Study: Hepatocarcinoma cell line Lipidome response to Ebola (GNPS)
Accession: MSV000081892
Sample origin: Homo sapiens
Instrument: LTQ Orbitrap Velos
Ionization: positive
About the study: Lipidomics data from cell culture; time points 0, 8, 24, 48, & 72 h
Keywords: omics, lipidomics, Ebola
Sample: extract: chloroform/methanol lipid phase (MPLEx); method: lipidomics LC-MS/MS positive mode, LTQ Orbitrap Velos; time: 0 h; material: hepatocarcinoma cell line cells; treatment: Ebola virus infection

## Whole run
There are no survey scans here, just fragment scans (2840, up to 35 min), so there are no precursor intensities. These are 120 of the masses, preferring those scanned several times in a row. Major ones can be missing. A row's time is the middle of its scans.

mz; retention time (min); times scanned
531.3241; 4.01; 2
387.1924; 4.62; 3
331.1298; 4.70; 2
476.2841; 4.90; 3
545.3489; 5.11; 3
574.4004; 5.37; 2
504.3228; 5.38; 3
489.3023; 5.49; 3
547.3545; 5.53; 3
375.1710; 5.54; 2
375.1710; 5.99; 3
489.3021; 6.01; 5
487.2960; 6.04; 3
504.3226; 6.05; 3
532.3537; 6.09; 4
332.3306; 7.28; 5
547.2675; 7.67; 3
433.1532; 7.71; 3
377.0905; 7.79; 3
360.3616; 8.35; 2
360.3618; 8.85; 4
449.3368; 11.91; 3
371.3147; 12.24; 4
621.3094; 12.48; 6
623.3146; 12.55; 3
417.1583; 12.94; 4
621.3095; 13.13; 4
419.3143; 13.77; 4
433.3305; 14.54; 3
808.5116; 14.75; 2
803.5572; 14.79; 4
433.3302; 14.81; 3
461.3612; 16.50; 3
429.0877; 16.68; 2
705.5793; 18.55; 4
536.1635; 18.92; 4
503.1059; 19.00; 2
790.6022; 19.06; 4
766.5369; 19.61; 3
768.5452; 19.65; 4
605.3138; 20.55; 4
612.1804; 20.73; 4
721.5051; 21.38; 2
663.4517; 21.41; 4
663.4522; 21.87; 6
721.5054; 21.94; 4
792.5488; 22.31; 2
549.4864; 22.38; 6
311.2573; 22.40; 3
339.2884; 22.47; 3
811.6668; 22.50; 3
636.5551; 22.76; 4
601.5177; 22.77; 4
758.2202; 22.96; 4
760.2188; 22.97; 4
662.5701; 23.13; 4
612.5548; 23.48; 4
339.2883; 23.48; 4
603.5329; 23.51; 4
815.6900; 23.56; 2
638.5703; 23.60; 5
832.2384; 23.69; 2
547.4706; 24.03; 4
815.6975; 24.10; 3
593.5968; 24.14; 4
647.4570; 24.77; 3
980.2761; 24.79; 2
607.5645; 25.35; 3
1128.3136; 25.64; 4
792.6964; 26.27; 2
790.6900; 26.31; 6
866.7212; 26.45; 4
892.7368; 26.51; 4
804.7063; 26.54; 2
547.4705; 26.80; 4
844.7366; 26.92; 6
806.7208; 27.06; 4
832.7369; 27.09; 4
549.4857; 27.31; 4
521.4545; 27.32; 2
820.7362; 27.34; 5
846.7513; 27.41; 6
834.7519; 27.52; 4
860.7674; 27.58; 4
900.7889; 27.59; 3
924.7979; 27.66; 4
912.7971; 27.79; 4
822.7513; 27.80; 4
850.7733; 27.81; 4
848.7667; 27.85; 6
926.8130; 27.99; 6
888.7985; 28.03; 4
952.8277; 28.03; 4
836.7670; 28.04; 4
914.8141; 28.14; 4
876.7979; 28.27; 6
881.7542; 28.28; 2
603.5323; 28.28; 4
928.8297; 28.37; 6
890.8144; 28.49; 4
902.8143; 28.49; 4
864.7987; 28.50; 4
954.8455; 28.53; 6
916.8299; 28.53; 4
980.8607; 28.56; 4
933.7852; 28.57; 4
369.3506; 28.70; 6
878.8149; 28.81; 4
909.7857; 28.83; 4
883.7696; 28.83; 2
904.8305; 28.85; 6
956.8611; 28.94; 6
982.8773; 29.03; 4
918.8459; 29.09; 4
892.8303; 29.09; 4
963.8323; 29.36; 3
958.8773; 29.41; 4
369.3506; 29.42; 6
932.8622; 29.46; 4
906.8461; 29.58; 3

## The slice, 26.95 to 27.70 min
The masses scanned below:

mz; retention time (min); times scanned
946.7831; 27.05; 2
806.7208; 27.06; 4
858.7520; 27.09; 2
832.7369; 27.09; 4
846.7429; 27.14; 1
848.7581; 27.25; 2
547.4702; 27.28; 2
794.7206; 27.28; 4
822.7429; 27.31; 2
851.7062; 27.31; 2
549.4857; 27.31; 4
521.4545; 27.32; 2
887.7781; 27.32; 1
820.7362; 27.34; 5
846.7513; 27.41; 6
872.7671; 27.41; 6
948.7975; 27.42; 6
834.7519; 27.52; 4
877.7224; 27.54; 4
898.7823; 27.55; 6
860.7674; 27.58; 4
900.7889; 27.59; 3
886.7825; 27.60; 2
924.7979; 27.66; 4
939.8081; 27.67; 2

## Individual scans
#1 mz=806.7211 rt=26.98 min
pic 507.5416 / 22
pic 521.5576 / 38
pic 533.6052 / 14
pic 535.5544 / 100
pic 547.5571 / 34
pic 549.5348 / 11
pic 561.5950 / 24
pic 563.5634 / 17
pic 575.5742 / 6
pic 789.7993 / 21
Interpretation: Best ion formula, uncertain: C50H96NO6+. This scan alone may not settle the call.

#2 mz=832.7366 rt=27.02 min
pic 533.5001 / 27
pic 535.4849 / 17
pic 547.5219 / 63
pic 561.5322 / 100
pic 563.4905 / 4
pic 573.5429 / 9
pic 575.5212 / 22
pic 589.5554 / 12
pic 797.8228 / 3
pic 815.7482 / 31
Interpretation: Best ion formula, uncertain: C52H98NO6+. This scan alone may not settle the call.

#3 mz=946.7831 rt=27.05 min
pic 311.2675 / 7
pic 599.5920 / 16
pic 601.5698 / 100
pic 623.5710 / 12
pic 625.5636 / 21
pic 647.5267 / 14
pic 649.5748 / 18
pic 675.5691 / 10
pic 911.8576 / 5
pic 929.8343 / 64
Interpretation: The ion is C61H104NO6+. (p = 1.00). Class: Glycerolipids.
Annotated peaks: 675.5691: C46H75O3+ | 649.5748: C41H77O5+ | 601.5698: C44H73+

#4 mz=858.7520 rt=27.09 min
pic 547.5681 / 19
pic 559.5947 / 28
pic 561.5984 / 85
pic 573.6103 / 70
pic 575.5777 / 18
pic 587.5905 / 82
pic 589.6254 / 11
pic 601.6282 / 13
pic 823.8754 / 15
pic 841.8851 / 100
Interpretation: Best ion formula, uncertain: C54H100NO6+.

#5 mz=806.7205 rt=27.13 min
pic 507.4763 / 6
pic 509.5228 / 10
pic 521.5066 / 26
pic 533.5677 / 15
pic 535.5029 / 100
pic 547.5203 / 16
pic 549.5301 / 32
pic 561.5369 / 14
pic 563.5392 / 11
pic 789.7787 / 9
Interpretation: The ion is C50H96NO6+. This scan alone may not settle the call. Some main peaks are unassigned, so the spectrum may be mixed.

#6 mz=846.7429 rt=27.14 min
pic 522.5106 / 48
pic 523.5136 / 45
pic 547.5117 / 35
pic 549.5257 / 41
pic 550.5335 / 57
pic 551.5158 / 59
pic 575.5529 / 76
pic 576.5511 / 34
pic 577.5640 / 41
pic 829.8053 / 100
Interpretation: Best ion formula, uncertain: C53H98NO6+. What was isolated is the M+2 isotope of that ion.

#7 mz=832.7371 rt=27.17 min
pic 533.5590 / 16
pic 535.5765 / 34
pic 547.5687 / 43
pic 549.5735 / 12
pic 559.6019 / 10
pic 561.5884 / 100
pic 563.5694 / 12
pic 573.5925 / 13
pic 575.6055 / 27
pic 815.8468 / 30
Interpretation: The ion is C52H98NO6+. This scan alone may not settle the call.

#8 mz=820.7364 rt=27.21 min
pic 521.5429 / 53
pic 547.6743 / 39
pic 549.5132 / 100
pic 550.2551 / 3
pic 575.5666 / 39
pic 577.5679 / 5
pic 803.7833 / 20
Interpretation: Best ion formula, uncertain: C51H98NO6+.

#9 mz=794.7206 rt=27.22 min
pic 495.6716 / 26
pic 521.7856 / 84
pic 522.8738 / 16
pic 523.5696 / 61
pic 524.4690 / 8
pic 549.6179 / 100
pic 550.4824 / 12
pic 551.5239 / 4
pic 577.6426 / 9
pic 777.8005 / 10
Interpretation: Best ion formula, uncertain: C49H96NO6+. This scan alone may not settle the call. (p = 0.79).
Annotated peaks: 550.4824: C34H64NO4+ | 524.4690: C32H62NO4+

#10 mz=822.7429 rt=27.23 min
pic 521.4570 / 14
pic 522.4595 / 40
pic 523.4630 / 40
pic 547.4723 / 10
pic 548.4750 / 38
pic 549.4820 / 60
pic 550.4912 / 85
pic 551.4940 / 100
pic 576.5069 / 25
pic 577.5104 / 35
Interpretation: Best ion formula, uncertain: C51H98NO6+. What was isolated is the M+2 isotope of that ion.

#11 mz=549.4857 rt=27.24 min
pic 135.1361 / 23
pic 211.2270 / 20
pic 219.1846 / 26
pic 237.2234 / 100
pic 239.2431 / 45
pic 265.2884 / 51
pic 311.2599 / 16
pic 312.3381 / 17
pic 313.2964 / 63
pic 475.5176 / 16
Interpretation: Best ion formula, uncertain: C35H65O4+. This scan alone may not settle the call.

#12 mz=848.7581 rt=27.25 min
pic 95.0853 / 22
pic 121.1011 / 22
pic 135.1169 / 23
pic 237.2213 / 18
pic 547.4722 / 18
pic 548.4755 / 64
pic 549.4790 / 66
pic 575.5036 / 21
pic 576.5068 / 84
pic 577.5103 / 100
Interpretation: Low-mass fragments fit 135.1169 C10H15+, 121.1011 C9H13+, 95.0853 C7H11+.

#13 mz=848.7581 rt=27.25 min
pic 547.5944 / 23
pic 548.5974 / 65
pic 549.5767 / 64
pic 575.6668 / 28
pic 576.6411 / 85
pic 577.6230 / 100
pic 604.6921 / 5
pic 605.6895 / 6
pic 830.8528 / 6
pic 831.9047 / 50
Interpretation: The ion is C53H100NO6+. What was isolated is the M+2 isotope of that ion.

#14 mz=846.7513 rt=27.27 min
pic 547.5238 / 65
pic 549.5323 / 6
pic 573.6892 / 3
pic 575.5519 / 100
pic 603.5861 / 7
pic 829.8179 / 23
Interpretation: Best ion formula, uncertain: C53H100NO6+. This scan alone may not settle the call.

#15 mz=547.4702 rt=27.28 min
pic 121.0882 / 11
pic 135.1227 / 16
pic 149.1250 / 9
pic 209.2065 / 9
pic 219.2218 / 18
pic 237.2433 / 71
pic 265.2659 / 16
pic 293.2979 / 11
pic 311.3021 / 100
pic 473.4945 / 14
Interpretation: The ion is C35H63O4+. This scan alone may not settle the call. Some main peaks are unassigned, so the spectrum may be mixed.

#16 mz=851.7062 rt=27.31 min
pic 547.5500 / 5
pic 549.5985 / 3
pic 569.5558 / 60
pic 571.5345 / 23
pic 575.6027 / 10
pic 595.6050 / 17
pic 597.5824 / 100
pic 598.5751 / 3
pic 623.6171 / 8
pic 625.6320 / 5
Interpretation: Likely formula C53H96O6 ([M+Na]+, ion C53H96NaO6+). (p = 0.90). Class: Glycerolipids. This scan alone may not settle the call.
Annotated peaks: 597.5824: C38H77O4+

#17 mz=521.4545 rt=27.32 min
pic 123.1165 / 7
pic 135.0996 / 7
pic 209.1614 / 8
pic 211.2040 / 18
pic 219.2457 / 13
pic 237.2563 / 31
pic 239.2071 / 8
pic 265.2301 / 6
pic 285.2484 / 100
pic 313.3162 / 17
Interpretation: Best ion formula, uncertain: C33H61O4+.

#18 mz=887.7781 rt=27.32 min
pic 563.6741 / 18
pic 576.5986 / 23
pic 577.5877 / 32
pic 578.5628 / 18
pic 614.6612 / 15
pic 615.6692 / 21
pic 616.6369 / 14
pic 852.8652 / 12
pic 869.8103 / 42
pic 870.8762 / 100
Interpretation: Best ion formula, uncertain: C55H103N2O6+. Another ion of the same compound would help confirm this.

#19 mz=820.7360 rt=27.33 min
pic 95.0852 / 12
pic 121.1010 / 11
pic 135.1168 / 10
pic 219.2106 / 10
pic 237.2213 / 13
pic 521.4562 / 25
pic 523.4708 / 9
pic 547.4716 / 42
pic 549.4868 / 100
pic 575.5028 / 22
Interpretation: Lipid: TG 48:2 (C51H94O6, [M+NH4]+). Only the total of carbons and double bonds is known.
Annotated peaks: 575.5028: C37H67O4+ | 549.4868: C35H65O4+ | 547.4716: C35H63O4+ | 523.4708: C33H63O4+ | 521.4562: C33H61O4+ | 237.2213: C16H29O+ | 219.2106: C16H27+ | 135.1168: C10H15+ | 121.1010: C9H13+ | 95.0852: C7H11+

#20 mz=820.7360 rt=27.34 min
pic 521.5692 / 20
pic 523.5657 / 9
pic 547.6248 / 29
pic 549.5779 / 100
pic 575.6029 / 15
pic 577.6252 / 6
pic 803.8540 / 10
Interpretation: The ion is C51H98NO6+. This scan alone may not settle the call.

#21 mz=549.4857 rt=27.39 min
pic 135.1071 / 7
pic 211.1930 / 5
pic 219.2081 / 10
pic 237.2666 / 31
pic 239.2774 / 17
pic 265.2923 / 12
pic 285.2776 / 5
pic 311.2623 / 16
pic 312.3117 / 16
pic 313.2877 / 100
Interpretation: The ion is C35H65O4+. This scan alone may not settle the call. Some main peaks are unassigned, so the spectrum may be mixed.

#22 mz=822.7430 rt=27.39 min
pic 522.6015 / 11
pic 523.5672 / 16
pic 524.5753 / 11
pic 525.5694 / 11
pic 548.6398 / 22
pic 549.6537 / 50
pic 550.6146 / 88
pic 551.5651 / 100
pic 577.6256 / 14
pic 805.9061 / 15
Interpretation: The ion is C51H98NO6+. What was isolated is the M+2 isotope of that ion.

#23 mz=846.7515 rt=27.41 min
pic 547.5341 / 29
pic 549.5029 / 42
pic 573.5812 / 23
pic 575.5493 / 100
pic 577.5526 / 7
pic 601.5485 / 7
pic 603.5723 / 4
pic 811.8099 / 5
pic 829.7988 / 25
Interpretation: Best ion formula, uncertain: C53H100NO6+. This scan alone may not settle the call.

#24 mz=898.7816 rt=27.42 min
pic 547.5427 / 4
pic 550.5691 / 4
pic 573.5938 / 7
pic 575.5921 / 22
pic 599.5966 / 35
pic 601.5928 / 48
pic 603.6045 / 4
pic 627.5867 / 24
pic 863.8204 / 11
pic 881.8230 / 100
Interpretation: Best ion formula, uncertain: C57H104NO6+. This scan alone may not settle the call.

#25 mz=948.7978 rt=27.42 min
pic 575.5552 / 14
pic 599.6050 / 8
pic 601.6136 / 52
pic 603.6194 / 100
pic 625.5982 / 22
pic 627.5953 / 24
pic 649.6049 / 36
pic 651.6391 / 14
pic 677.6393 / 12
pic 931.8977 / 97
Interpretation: The ion is C61H106NO6+. This scan alone may not settle the call.

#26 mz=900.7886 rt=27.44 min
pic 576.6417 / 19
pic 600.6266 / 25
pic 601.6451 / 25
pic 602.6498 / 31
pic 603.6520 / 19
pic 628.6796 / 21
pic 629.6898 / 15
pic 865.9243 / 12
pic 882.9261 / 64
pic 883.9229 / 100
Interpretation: Best ion formula, uncertain: C57H104NO6+. What was isolated is the M+2 isotope of that ion.

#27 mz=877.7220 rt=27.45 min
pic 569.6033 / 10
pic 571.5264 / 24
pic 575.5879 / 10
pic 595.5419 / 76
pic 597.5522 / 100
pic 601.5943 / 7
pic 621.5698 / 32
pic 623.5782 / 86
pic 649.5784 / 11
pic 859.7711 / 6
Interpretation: The ion is C55H98NaO6+. (p = 0.95). Class: Glycerolipids. This scan alone may not settle the call.
Annotated peaks: 649.5784: C41H77O5+ | 623.5782: C43H75O2+ | 569.6033: C41H77+

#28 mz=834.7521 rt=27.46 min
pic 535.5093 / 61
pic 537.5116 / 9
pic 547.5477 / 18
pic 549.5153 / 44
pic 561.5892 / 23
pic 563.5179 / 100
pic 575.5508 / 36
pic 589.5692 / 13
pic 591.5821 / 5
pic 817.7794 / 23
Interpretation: Best ion formula, uncertain: C52H100NO6+.

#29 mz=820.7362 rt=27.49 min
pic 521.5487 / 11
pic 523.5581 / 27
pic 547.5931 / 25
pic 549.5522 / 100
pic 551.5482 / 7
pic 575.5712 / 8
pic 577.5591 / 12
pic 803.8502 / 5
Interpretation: Best ion formula, uncertain: C51H98NO6+. This scan alone may not settle the call.

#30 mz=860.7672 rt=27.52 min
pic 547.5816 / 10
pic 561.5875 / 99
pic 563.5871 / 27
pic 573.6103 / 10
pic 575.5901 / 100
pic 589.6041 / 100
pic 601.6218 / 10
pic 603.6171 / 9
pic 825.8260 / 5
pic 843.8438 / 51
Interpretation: Best ion formula, uncertain: C54H102NO6+.

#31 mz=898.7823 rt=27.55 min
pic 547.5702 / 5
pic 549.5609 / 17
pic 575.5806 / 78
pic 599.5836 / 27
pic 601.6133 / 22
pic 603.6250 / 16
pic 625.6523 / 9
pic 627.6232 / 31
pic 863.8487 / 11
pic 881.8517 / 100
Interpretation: Best ion formula, uncertain: C57H104NO6+.

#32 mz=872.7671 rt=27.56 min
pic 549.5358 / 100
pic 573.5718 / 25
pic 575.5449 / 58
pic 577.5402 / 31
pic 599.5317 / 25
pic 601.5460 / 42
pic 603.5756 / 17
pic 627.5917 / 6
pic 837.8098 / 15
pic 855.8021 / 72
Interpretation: Best ion formula, uncertain: C55H102NO6+.

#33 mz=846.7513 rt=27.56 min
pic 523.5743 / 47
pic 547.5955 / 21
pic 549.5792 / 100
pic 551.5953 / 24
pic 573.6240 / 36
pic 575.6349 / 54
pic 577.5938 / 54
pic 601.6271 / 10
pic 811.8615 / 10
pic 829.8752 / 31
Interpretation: Best ion formula, uncertain: C53H100NO6+.

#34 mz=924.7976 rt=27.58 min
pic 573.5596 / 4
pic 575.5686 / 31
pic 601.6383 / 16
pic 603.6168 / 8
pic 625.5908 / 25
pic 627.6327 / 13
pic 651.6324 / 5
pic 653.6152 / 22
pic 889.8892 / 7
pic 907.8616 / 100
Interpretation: Best ion formula, uncertain: C59H106NO6+.

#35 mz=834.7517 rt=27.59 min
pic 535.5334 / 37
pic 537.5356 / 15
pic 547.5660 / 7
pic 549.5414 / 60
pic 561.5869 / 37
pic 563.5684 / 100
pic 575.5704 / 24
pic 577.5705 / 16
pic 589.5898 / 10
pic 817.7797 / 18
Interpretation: The ion is C52H100NO6+. This scan alone may not settle the call.

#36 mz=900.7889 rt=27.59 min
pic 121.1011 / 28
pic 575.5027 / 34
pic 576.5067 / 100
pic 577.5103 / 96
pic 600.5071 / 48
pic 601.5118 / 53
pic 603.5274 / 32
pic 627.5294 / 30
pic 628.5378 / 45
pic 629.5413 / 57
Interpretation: Best ion formula, uncertain: C57H104NO6+. What was isolated is the M+2 isotope of that ion.

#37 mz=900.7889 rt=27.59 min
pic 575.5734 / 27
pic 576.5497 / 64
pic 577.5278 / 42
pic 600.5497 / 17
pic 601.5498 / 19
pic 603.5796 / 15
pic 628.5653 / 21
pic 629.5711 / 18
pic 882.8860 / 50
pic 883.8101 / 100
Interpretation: Best ion formula, uncertain: C57H104NO6+. What was isolated is the M+2 isotope of that ion.

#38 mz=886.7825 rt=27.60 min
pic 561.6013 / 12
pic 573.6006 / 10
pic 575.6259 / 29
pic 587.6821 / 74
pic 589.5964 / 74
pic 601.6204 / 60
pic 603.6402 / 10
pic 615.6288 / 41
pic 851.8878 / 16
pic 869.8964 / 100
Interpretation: Best ion formula, uncertain: C56H104NO6+.

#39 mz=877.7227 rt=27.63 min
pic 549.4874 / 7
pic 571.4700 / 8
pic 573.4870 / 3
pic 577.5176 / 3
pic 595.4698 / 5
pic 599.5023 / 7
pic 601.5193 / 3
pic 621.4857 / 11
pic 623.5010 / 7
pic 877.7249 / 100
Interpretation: Best ion formula, uncertain: C55H98NaO6+.
Annotated peaks: 877.7249: C55H98NaO6+ precursor | 621.4857: C39H66NaO4+ | 601.5193: C39H69O4+ | 549.4874: C35H65O4+

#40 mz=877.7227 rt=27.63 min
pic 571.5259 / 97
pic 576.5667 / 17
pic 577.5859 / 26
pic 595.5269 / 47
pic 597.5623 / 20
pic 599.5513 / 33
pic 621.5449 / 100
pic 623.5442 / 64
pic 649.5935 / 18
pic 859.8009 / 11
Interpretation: Best ion formula, uncertain: C55H98NaO6+.
Annotated peaks: 649.5935: C45H77O2+ | 597.5623: C41H73O2+

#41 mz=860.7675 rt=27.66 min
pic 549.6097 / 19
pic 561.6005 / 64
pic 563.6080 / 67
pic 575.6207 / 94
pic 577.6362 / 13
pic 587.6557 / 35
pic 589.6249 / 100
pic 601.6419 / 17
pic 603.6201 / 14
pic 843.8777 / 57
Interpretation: Best ion formula, uncertain: C54H102NO6+.

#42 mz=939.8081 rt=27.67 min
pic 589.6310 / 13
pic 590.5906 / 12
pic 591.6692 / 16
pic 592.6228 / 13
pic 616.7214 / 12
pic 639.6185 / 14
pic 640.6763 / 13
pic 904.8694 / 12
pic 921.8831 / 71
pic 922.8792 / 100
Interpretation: Best ion formula, uncertain: C59H107N2O6+. Another ion of the same compound would help confirm this. Some main peaks are unassigned, so the spectrum may be mixed.

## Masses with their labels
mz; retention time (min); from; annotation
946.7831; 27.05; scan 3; C61H104NO6+
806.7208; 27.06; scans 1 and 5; tentatively C50H96NO6+
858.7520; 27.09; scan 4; tentatively C54H100NO6+
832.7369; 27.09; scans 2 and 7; tentatively C52H98NO6+
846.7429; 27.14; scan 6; perhaps an isotope peak of C53H98NO6+
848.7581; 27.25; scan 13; perhaps an isotope peak of C53H100NO6+
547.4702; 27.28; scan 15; probably C35H63O4+ (the spectrum may be mixed)
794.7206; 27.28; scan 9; tentatively C49H96NO6+
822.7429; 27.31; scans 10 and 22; perhaps an isotope peak of C51H98NO6+
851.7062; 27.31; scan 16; probably C53H96O6 [M+Na]+
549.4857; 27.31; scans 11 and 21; tentatively C35H65O4+
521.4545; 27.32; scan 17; tentatively C33H61O4+
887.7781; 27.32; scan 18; tentatively C55H103N2O6+
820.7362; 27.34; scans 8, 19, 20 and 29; TG 48:2, C51H94O6 [M+NH4]+
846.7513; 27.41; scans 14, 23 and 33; tentatively C53H100NO6+
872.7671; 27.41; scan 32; tentatively C55H102NO6+
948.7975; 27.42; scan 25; probably C61H106NO6+
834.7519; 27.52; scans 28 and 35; tentatively C52H100NO6+
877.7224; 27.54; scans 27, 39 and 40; probably C55H98NaO6+
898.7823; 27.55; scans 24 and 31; tentatively C57H104NO6+
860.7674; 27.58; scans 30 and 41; tentatively C54H102NO6+
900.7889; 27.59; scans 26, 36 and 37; perhaps an isotope peak of C57H104NO6+
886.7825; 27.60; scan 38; tentatively C56H104NO6+
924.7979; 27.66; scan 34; tentatively C59H106NO6+
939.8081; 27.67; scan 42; tentatively C59H107N2O6+ (the spectrum may be mixed)